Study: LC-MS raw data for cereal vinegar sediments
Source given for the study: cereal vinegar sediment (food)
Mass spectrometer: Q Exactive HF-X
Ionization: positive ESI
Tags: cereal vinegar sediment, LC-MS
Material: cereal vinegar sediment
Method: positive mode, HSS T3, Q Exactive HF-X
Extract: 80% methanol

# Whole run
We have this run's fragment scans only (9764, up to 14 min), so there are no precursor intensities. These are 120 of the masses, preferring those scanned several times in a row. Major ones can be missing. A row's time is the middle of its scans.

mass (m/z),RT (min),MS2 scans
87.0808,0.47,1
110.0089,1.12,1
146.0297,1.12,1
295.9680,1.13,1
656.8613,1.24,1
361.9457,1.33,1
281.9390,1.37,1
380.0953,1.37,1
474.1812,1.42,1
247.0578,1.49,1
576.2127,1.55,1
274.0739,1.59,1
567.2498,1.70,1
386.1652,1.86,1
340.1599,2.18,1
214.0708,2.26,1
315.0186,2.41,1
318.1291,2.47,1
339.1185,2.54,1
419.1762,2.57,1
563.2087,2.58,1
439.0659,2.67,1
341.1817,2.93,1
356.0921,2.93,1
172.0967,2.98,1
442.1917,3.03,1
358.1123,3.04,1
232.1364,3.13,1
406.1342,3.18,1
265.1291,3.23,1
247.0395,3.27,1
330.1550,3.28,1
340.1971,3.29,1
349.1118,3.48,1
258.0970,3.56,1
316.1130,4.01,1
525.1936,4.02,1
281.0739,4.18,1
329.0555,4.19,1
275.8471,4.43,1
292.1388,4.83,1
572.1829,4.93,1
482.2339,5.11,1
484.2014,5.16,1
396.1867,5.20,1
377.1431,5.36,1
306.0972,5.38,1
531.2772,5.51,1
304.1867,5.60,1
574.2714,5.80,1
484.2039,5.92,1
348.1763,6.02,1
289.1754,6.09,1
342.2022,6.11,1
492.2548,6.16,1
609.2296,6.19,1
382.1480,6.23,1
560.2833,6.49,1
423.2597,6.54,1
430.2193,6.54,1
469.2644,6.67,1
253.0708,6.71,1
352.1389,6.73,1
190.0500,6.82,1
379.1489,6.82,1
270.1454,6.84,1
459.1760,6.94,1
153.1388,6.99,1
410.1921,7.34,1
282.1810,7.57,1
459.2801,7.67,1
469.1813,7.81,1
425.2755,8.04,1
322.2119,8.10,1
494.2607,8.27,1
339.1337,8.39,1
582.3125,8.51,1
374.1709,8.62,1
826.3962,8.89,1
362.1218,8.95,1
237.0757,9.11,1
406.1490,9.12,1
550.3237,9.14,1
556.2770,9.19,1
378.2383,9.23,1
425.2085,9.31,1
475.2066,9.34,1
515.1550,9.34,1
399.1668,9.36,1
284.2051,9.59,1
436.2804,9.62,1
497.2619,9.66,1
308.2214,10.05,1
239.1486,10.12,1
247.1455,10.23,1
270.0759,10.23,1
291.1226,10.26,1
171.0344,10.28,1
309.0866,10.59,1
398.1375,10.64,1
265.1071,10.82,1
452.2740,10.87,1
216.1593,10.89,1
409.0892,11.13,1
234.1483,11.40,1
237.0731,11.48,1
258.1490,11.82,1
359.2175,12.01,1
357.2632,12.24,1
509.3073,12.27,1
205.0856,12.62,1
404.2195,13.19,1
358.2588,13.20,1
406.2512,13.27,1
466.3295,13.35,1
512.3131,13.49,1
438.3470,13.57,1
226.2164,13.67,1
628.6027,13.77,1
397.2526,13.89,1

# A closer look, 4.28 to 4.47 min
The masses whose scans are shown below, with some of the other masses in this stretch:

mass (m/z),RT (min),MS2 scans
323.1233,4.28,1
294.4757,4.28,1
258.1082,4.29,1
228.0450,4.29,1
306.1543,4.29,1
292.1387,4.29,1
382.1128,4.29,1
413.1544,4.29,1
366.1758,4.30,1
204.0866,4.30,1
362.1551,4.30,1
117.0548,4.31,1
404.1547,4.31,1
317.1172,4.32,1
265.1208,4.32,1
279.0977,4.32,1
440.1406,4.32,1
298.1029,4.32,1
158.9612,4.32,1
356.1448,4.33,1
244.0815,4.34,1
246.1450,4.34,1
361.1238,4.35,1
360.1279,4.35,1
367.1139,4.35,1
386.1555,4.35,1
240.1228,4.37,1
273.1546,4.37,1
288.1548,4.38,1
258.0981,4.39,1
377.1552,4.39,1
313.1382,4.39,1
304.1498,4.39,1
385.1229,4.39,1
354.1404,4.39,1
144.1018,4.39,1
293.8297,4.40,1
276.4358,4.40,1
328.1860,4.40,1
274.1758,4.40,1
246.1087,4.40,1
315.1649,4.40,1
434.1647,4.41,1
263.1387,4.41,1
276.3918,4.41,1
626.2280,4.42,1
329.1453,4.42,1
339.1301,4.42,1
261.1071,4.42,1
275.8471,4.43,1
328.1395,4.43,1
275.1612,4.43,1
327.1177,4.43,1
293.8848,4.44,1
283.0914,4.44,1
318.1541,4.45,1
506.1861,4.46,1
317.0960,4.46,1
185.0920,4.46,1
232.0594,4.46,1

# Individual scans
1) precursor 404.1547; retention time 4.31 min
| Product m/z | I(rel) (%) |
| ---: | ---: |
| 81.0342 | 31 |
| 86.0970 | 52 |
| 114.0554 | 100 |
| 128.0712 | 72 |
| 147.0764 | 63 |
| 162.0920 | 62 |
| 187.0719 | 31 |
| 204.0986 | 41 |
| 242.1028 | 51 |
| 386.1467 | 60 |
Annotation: Precursor loses H2O to 386.1467, C6H10O5 to 242.1028. Small ions: 128.0712 C6H10NO2+, 114.0554 C5H8NO2+, 86.0970 C5H12N+, 81.0342 C5H5O+. Formula: undetermined. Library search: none.

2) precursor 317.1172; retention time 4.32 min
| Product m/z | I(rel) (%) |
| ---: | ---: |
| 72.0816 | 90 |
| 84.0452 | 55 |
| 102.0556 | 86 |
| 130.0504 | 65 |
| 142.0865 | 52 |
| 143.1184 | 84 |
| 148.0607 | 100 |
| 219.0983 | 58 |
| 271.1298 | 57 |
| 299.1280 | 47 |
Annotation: Best ion formula, uncertain: C12H18N3O7+. What was isolated is the M+1 isotope of that ion.

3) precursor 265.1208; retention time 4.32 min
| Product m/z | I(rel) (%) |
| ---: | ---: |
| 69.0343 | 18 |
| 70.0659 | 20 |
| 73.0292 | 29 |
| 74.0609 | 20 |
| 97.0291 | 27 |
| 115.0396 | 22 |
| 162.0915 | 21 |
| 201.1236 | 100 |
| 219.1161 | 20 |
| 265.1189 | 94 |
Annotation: Best ion formula, uncertain: C13H17N2O4+.
Fragment ions:
  m/z 69.0343 C4H5O+
  m/z 70.0659 C4H8N+
  m/z 73.0292 C3H5O2+
  m/z 74.0609 C3H8NO+
  m/z 97.0291 C5H5O2+
  m/z 115.0396 C5H7O3+
  m/z 162.0915 C10H12NO+
  m/z 265.1189 precursor

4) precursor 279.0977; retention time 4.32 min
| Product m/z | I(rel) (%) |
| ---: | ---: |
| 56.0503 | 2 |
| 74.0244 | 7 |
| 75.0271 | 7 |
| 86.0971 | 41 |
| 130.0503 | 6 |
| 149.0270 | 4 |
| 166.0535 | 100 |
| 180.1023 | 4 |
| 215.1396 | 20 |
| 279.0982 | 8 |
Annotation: Ranked ion formulas (unconfirmed): C13H15N2O5+ 0.87. If right, neutral C13H14N2O5, [M+H]+. Assuming C13H15N2O5+: assigned product ions: 180.1023 C10H14NO2+, 130.0503 C5H8NO3+, 74.0244 C2H4NO2+. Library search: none.

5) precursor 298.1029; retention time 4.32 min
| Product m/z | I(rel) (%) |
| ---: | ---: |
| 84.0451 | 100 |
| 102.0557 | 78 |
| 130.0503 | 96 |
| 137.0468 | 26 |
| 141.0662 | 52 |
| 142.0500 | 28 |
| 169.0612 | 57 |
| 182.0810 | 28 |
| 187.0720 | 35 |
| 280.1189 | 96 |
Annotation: Ion C12H16N3O6+, likely [M+H]+ of C12H15N3O6; structure open.
Fragment ions:
  m/z 84.0451 C4H6NO+
  m/z 102.0557 C4H8NO2+
  m/z 130.0503 C5H8NO3+
  m/z 137.0468 C7H7NO2+•
  m/z 141.0662 C6H9N2O2+
  m/z 142.0500 C6H8NO3+
  m/z 169.0612 C7H9N2O3+
  m/z 182.0810 C9H12NO3+
  m/z 187.0720 C7H11N2O4+
Chance of each structure for C12H15N3O6 [M+H]+:
  COc1ccc(NC(=O)CCC(N)C(=O)O)c([N+](=O)[O-])c1 (in silico) (0.05)
  COc1ccc([N+](=O)[O-])c(NC(=O)CCC(N)C(=O)O)c1 (in silico) (0.04)
  NC(CCC(=O)Nc1cc([N+](=O)[O-])ccc1CO)C(=O)O (in silico) (0.03)
  something else (0.88)

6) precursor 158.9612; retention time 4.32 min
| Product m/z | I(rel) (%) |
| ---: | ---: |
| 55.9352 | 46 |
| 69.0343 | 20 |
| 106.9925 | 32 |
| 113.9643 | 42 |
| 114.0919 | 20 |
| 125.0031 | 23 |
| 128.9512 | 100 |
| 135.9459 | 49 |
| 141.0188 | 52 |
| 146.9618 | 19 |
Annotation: Likely inorganic or metal-containing ion. A better scan would help confirm this.

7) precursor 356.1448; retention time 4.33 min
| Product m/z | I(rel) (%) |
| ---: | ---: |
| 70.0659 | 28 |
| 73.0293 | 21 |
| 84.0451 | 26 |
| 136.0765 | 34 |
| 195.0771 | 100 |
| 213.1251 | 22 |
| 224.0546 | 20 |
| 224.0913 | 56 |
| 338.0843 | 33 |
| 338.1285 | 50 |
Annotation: Small ions: 136.0765 C8H10NO+, 84.0451 C4H6NO+, 73.0293 C3H5O2+, 70.0659 C4H8N+. Formula: undetermined. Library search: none.

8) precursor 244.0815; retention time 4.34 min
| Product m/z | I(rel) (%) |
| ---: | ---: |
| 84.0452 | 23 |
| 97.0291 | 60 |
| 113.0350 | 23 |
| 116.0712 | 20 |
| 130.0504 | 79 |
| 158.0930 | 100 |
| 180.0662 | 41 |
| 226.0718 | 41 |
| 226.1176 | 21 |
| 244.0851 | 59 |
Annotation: Ion C10H14NO6+, likely [M+H]+ of C10H13NO6; structure open.
Fragment ions:
  m/z 84.0452 C4H6NO+
  m/z 97.0291 C5H5O2+
  m/z 116.0712 C5H10NO2+
  m/z 130.0504 C5H8NO3+
  m/z 180.0662 C9H10NO3+ (CH2O2 + H2O lost)
  m/z 226.0718 C10H12NO5+ (H2O lost)
  m/z 244.0851 precursor

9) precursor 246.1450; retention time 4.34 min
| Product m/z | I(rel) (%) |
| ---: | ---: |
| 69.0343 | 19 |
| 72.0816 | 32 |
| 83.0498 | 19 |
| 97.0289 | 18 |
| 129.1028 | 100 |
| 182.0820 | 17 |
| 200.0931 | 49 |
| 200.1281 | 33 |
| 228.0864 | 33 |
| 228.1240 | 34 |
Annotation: Small ions: 129.1028 C6H13N2O+, 97.0289 C5H5O2+, 83.0498 C5H7O+, 72.0816 C4H10N+, 69.0343 C4H5O+. Formula: undetermined. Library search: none.

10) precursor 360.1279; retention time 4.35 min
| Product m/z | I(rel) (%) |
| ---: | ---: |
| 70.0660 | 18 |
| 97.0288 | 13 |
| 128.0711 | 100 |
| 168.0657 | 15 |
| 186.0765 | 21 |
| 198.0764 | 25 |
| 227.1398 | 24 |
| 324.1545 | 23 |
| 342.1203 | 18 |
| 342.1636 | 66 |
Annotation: Precursor loses C6H10O5 to 198.0764. Small ions: 128.0711 C6H10NO2+, 97.0288 C5H5O2+, 70.0660 C4H8N+. Formula: undetermined. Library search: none.

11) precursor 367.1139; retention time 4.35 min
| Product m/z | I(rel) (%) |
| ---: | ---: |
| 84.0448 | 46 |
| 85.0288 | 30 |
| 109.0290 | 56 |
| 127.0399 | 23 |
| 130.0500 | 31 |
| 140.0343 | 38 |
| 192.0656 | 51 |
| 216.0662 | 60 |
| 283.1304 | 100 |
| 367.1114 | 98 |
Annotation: Small ions: 130.0500 C5H8NO3+, 127.0399 C6H7O3+, 109.0290 C6H5O2+, 85.0288 C4H5O2+, 84.0448 C4H6NO+. Formula: undetermined. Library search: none.

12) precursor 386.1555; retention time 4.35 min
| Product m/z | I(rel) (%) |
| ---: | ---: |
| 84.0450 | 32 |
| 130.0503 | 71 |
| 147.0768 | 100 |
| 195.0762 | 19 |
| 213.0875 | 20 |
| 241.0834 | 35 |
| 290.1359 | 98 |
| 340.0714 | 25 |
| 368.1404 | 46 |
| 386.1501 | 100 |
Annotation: Small ions: 147.0768 C5H11N2O3+, 130.0503 C5H8NO3+, 84.0450 C4H6NO+. Ranked ion formulas (unconfirmed): C16H24N3O8+ 0.20. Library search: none.

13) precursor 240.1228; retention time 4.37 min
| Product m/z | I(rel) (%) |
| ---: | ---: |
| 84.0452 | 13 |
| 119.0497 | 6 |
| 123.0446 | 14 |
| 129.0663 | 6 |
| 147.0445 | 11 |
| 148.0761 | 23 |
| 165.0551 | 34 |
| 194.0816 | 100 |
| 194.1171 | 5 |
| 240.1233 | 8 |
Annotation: Tentatively 3-(4-hydroxyphenyl)-2-(2-hydroxypropylamino)propanoic acid, CC(O)CNC(Cc1ccc(O)cc1)C(=O)O or a related isomer (C12H17NO4, [M+H]+).
Fragment ions:
  m/z 84.0452 C4H6NO+
  m/z 119.0497 C8H7O+
  m/z 123.0446 C7H7O2+
  m/z 147.0445 C9H7O2+
  m/z 148.0761 C9H10NO+ (C3H8O3 lost)
  m/z 165.0551 C9H9O3+ (C3H9NO lost)
  m/z 194.0816 C10H12NO3+ (C2H6O lost)
  m/z 240.1233 precursor
Chance of each structure for C12H17NO4 [M+H]+:
  3-(4-hydroxyphenyl)-2-(2-hydroxypropylamino)propanoic acid, CC(O)CNC(Cc1ccc(O)cc1)C(=O)O (0.26)
  CC(CO)NC(Cc1ccc(O)cc1)C(=O)O (0.21)
  3-(4-hydroxyphenyl)-2-(3-hydroxypropylamino)propanoic acid, O=C(O)C(Cc1ccc(O)cc1)NCCCO (0.06)
  something else (0.47)

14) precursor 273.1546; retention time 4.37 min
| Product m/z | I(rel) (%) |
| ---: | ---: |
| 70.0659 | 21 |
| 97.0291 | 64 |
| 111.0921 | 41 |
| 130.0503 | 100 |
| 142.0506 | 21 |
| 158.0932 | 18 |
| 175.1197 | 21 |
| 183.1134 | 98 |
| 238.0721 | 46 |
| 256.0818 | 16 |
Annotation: Small ions: 158.0932 C6H12N3O2+, 142.0506 C6H8NO3+, 130.0503 C5H8NO3+, 111.0921 C6H11N2+, 70.0659 C4H8N+. Formula: undetermined. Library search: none.

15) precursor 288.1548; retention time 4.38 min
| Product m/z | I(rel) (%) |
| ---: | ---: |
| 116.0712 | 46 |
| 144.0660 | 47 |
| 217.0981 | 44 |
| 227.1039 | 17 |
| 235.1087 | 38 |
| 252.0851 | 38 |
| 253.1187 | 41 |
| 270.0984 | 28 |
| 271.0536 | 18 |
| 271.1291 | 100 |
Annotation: Best ion formula, uncertain: C12H22N3O5+.
Fragment ions:
  m/z 116.0712 C5H10NO2+
  m/z 144.0660 C6H10NO3+
  m/z 217.0981 C12H13N2O2+
  m/z 227.1039 C10H15N2O4+ (C2H7NO lost)
  m/z 235.1087 C12H15N2O3+ (2 H2O + NH3 lost)
  m/z 253.1187 C12H17N2O4+ (H2O + NH3 lost)
  m/z 271.1291 C12H19N2O5+ (NH3 lost)

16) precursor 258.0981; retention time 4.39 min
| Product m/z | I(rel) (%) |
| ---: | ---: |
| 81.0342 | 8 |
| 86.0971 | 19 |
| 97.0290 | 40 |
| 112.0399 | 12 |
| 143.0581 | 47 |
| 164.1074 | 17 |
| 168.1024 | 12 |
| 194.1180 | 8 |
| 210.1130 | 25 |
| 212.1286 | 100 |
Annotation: Best ion formula, uncertain: C11H16NO6+. This ion alone may not settle the call.
Fragment ions:
  m/z 81.0342 C5H5O+
  m/z 86.0971 C5H12N+
  m/z 97.0290 C5H5O2+
  m/z 112.0399 C5H6NO2+
  m/z 168.1024 C9H14NO2+ (C2H2O4 lost)

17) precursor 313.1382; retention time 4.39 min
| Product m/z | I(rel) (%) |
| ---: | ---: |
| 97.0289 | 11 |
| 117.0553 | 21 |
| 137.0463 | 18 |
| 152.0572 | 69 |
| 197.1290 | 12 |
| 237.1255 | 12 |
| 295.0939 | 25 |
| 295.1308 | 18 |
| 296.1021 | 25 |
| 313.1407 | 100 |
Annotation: Small ions: 137.0463 C5H5N4O+, 117.0553 C5H9O3+, 97.0289 C5H5O2+. Formula: undetermined. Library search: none.

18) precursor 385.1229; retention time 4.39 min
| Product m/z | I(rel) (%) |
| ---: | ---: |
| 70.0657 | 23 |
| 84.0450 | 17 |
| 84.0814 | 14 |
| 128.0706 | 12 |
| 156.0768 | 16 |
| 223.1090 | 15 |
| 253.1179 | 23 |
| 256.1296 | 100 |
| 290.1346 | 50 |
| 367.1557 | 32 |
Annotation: Small ions: 84.0814 C5H10N+, 84.0450 C4H6NO+, 70.0657 C4H8N+. Formula: undetermined. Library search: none.

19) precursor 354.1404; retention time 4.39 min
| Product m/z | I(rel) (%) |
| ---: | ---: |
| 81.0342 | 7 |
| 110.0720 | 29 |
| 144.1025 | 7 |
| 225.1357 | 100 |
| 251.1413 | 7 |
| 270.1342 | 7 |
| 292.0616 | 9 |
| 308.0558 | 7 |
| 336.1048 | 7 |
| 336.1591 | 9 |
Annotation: Small ions: 144.1025 C7H14NO2+, 110.0720 C5H8N3+, 81.0342 C5H5O+. Ranked ion formulas (unconfirmed): C14H20N5O6+ 0.31. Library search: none.

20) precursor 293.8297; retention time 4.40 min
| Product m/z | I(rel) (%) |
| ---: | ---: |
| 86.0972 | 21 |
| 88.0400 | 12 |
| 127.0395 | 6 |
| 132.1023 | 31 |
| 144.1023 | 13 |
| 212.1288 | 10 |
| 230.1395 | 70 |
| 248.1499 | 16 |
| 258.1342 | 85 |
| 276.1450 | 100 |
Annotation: Small ions: 88.0400 C3H6NO2+, 86.0972 C5H12N+. Formula: undetermined. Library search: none.

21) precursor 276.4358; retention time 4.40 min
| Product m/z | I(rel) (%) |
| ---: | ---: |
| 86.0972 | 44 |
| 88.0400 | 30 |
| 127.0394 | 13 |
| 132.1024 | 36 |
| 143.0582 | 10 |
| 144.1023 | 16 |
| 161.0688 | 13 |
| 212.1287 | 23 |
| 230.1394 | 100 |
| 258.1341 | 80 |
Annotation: Formula: undetermined. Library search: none.

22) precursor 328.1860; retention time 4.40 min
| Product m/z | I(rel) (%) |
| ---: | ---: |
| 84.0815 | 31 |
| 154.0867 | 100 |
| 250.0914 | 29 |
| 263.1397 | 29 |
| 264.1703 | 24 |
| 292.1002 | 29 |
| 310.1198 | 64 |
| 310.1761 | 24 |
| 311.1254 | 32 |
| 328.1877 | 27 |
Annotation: Best ion formula, uncertain: C15H26N3O5+.

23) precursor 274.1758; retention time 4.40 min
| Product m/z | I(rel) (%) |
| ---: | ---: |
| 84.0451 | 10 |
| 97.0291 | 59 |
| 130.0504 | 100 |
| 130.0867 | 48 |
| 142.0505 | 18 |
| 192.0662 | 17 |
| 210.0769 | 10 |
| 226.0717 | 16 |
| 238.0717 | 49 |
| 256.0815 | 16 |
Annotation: Small ions: 142.0505 C6H8NO3+, 130.0867 C6H12NO2+, 130.0504 C5H8NO3+, 97.0291 C5H5O2+, 84.0451 C4H6NO+. Formula: undetermined. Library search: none.

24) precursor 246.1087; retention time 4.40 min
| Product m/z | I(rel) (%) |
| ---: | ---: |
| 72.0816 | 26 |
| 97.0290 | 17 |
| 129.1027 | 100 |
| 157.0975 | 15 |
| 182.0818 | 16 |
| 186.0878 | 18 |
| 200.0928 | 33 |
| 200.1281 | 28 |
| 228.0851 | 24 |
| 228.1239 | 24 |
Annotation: Precursor loses C2H4O2 to 186.0878. Small ions: 157.0975 C7H13N2O2+, 129.1027 C6H13N2O+, 97.0290 C5H5O2+, 72.0816 C4H10N+. Ranked ion formulas (unconfirmed): C9H16N3O5+ 0.13. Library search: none.

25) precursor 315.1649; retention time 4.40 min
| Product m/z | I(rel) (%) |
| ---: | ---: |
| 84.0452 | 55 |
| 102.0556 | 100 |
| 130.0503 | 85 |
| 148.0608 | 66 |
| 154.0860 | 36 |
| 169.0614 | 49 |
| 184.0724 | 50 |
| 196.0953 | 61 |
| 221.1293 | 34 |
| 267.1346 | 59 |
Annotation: Small ions: 130.0503 C5H8NO3+, 102.0556 C4H8NO2+, 84.0452 C4H6NO+. Formula: undetermined. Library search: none.

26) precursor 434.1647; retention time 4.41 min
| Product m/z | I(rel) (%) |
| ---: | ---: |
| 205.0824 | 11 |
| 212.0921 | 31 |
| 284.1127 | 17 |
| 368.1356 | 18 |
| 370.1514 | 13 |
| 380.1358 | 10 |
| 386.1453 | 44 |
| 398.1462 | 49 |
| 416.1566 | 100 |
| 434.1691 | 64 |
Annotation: Precursor loses H2O to 416.1566, 2 H2O to 398.1462, CH2O2 + H2O to 370.1514. Formula: undetermined. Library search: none.

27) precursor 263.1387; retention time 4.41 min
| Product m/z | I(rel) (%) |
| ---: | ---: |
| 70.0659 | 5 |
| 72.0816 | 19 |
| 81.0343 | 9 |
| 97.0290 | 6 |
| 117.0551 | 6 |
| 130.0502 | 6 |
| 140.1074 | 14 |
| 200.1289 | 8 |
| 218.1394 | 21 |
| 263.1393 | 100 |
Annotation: The ion is C14H19N2O3+. This ion alone may not settle the call.
Fragment ions:
  m/z 70.0659 C4H8N+
  m/z 72.0816 C4H10N+
  m/z 81.0343 C5H5O+
  m/z 97.0290 C5H5O2+
  m/z 117.0551 C5H9O3+
  m/z 130.0502 C5H8NO3+
  m/z 140.1074 C8H14NO+
  m/z 263.1393 precursor

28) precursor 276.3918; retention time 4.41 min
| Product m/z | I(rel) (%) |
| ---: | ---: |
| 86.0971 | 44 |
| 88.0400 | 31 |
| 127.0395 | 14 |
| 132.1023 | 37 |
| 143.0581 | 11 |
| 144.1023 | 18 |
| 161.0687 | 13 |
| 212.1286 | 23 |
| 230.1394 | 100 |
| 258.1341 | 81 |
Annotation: Formula: undetermined. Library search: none.

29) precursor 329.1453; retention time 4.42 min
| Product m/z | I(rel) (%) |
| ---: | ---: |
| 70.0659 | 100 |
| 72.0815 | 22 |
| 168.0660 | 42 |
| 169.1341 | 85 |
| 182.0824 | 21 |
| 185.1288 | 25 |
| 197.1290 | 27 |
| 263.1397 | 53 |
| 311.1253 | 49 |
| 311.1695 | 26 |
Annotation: Small ions: 169.1341 C9H17N2O+, 168.0660 C8H10NO3+, 72.0815 C4H10N+, 70.0659 C4H8N+. Formula: undetermined. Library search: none.

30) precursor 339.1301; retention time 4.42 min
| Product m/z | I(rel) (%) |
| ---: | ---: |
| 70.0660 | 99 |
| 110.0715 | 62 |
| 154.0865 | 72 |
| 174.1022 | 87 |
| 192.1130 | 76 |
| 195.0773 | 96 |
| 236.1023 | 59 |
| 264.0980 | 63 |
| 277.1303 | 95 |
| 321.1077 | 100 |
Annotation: Small ions: 154.0865 C8H12NO2+, 110.0715 C5H8N3+, 70.0660 C4H8N+. Formula: undetermined. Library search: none.

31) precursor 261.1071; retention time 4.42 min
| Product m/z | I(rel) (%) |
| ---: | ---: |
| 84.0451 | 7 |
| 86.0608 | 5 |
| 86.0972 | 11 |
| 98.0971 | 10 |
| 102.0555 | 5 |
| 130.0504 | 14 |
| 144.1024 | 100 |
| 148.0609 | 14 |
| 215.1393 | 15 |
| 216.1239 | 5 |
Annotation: Small ions: 144.1024 C7H14NO2+, 130.0504 C5H8NO3+, 102.0555 C4H8NO2+, 98.0971 C6H12N+, 86.0972 C5H12N+, 86.0608 C4H8NO+, 84.0451 C4H6NO+. Ranked ion formulas (unconfirmed): C10H17N2O6+ 0.20. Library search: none.

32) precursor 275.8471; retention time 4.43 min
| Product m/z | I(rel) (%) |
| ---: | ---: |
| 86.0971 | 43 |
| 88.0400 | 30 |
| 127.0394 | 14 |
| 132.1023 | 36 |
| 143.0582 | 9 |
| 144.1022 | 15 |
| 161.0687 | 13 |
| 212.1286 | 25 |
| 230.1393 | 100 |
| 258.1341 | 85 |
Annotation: Formula: undetermined. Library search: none.

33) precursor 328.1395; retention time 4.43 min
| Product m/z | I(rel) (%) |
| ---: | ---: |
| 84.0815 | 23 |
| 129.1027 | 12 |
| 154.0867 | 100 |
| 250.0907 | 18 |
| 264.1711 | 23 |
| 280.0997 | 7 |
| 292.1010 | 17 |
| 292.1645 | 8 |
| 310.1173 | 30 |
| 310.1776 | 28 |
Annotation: Small ions: 154.0867 C8H12NO2+, 129.1027 C6H13N2O+, 84.0815 C5H10N+. Ranked ion formulas (unconfirmed): C15H22NO7+ 0.17. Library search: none.

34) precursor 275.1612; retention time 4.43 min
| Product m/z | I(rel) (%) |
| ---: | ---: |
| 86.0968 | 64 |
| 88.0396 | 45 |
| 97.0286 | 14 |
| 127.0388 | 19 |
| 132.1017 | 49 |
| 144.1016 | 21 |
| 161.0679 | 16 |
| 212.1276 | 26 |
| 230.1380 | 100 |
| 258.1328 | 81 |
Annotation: Small ions: 97.0286 C5H5O2+, 88.0396 C3H6NO2+, 86.0968 C5H12N+. Formula: undetermined. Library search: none.

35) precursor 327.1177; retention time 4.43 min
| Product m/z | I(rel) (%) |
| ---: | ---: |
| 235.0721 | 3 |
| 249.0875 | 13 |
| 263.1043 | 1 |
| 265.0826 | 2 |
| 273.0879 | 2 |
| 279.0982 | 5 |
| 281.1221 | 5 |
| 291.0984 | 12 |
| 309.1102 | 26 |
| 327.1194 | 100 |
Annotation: Precursor loses 2 H2O to 291.0984. Ranked ion formulas (unconfirmed): C14H19N2O7+ 0.78. If right, neutral C14H18N2O7, [M+H]+. Assuming C14H19N2O7+: fragment formulas: 309.1102 C14H17N2O6+, 291.0984 C14H15N2O5+, 279.0982 C13H15N2O5+, 273.0879 C14H13N2O4+, 265.0826 C12H13N2O5+, 263.1043 C13H15N2O4+, 249.0875 C12H13N2O4+, 235.0721 C11H11N2O4+. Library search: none.

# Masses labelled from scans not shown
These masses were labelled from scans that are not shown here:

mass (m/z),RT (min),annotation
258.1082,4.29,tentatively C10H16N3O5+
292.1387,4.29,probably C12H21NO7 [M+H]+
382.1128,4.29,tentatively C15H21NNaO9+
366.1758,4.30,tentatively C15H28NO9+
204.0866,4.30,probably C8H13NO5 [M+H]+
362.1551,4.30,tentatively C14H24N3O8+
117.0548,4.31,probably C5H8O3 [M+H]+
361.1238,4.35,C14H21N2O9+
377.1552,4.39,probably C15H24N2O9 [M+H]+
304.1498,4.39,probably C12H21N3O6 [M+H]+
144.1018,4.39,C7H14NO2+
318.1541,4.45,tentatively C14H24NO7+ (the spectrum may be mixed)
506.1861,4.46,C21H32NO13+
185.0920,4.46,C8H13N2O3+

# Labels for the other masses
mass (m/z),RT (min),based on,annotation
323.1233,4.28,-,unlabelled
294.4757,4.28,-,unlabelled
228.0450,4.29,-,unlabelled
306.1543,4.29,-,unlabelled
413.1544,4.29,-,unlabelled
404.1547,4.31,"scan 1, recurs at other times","unlabelled (perhaps background, or a peak's tail)"
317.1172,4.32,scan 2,perhaps an isotope peak of C12H18N3O7+
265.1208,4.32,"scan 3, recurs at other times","tentatively C13H17N2O4+ (perhaps background, or a peak's tail)"
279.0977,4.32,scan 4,unlabelled
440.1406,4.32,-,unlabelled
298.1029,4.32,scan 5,probably C12H15N3O6 [M+H]+
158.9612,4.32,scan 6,probably an inorganic or metal-containing ion
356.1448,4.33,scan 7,unlabelled
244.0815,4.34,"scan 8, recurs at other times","probably C10H13NO6 [M+H]+ (perhaps background, or a peak's tail)"
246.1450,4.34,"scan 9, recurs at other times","unlabelled (perhaps background, or a peak's tail)"
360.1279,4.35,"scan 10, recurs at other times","unlabelled (perhaps background, or a peak's tail)"
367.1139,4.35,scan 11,unlabelled
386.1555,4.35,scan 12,unlabelled
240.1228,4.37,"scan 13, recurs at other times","tentatively 3-(4-hydroxyphenyl)-2-(2-hydroxypropylamino)propanoic acid or an isomer, C12H17NO4 [M+H]+ (perhaps background, or a peak's tail)"
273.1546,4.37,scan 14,unlabelled
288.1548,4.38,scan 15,tentatively C12H22N3O5+
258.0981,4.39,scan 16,tentatively C11H16NO6+
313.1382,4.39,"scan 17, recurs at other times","unlabelled (perhaps background, or a peak's tail)"
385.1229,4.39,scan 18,unlabelled
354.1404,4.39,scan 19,unlabelled
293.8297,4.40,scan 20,unlabelled
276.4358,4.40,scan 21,unlabelled
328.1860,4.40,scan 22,tentatively C15H26N3O5+
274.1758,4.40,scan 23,unlabelled
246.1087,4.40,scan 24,unlabelled
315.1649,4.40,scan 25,unlabelled
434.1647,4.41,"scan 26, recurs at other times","unlabelled (perhaps background, or a peak's tail)"
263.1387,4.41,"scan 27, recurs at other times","probably C14H19N2O3+ (perhaps background, or a peak's tail)"
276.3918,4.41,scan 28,unlabelled
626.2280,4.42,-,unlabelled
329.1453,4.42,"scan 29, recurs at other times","unlabelled (perhaps background, or a peak's tail)"
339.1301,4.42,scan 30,unlabelled
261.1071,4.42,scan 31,unlabelled
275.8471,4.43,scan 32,unlabelled
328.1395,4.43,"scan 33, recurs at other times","unlabelled (perhaps background, or a peak's tail)"
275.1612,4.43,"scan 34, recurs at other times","unlabelled (perhaps background, or a peak's tail)"
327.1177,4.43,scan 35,unlabelled
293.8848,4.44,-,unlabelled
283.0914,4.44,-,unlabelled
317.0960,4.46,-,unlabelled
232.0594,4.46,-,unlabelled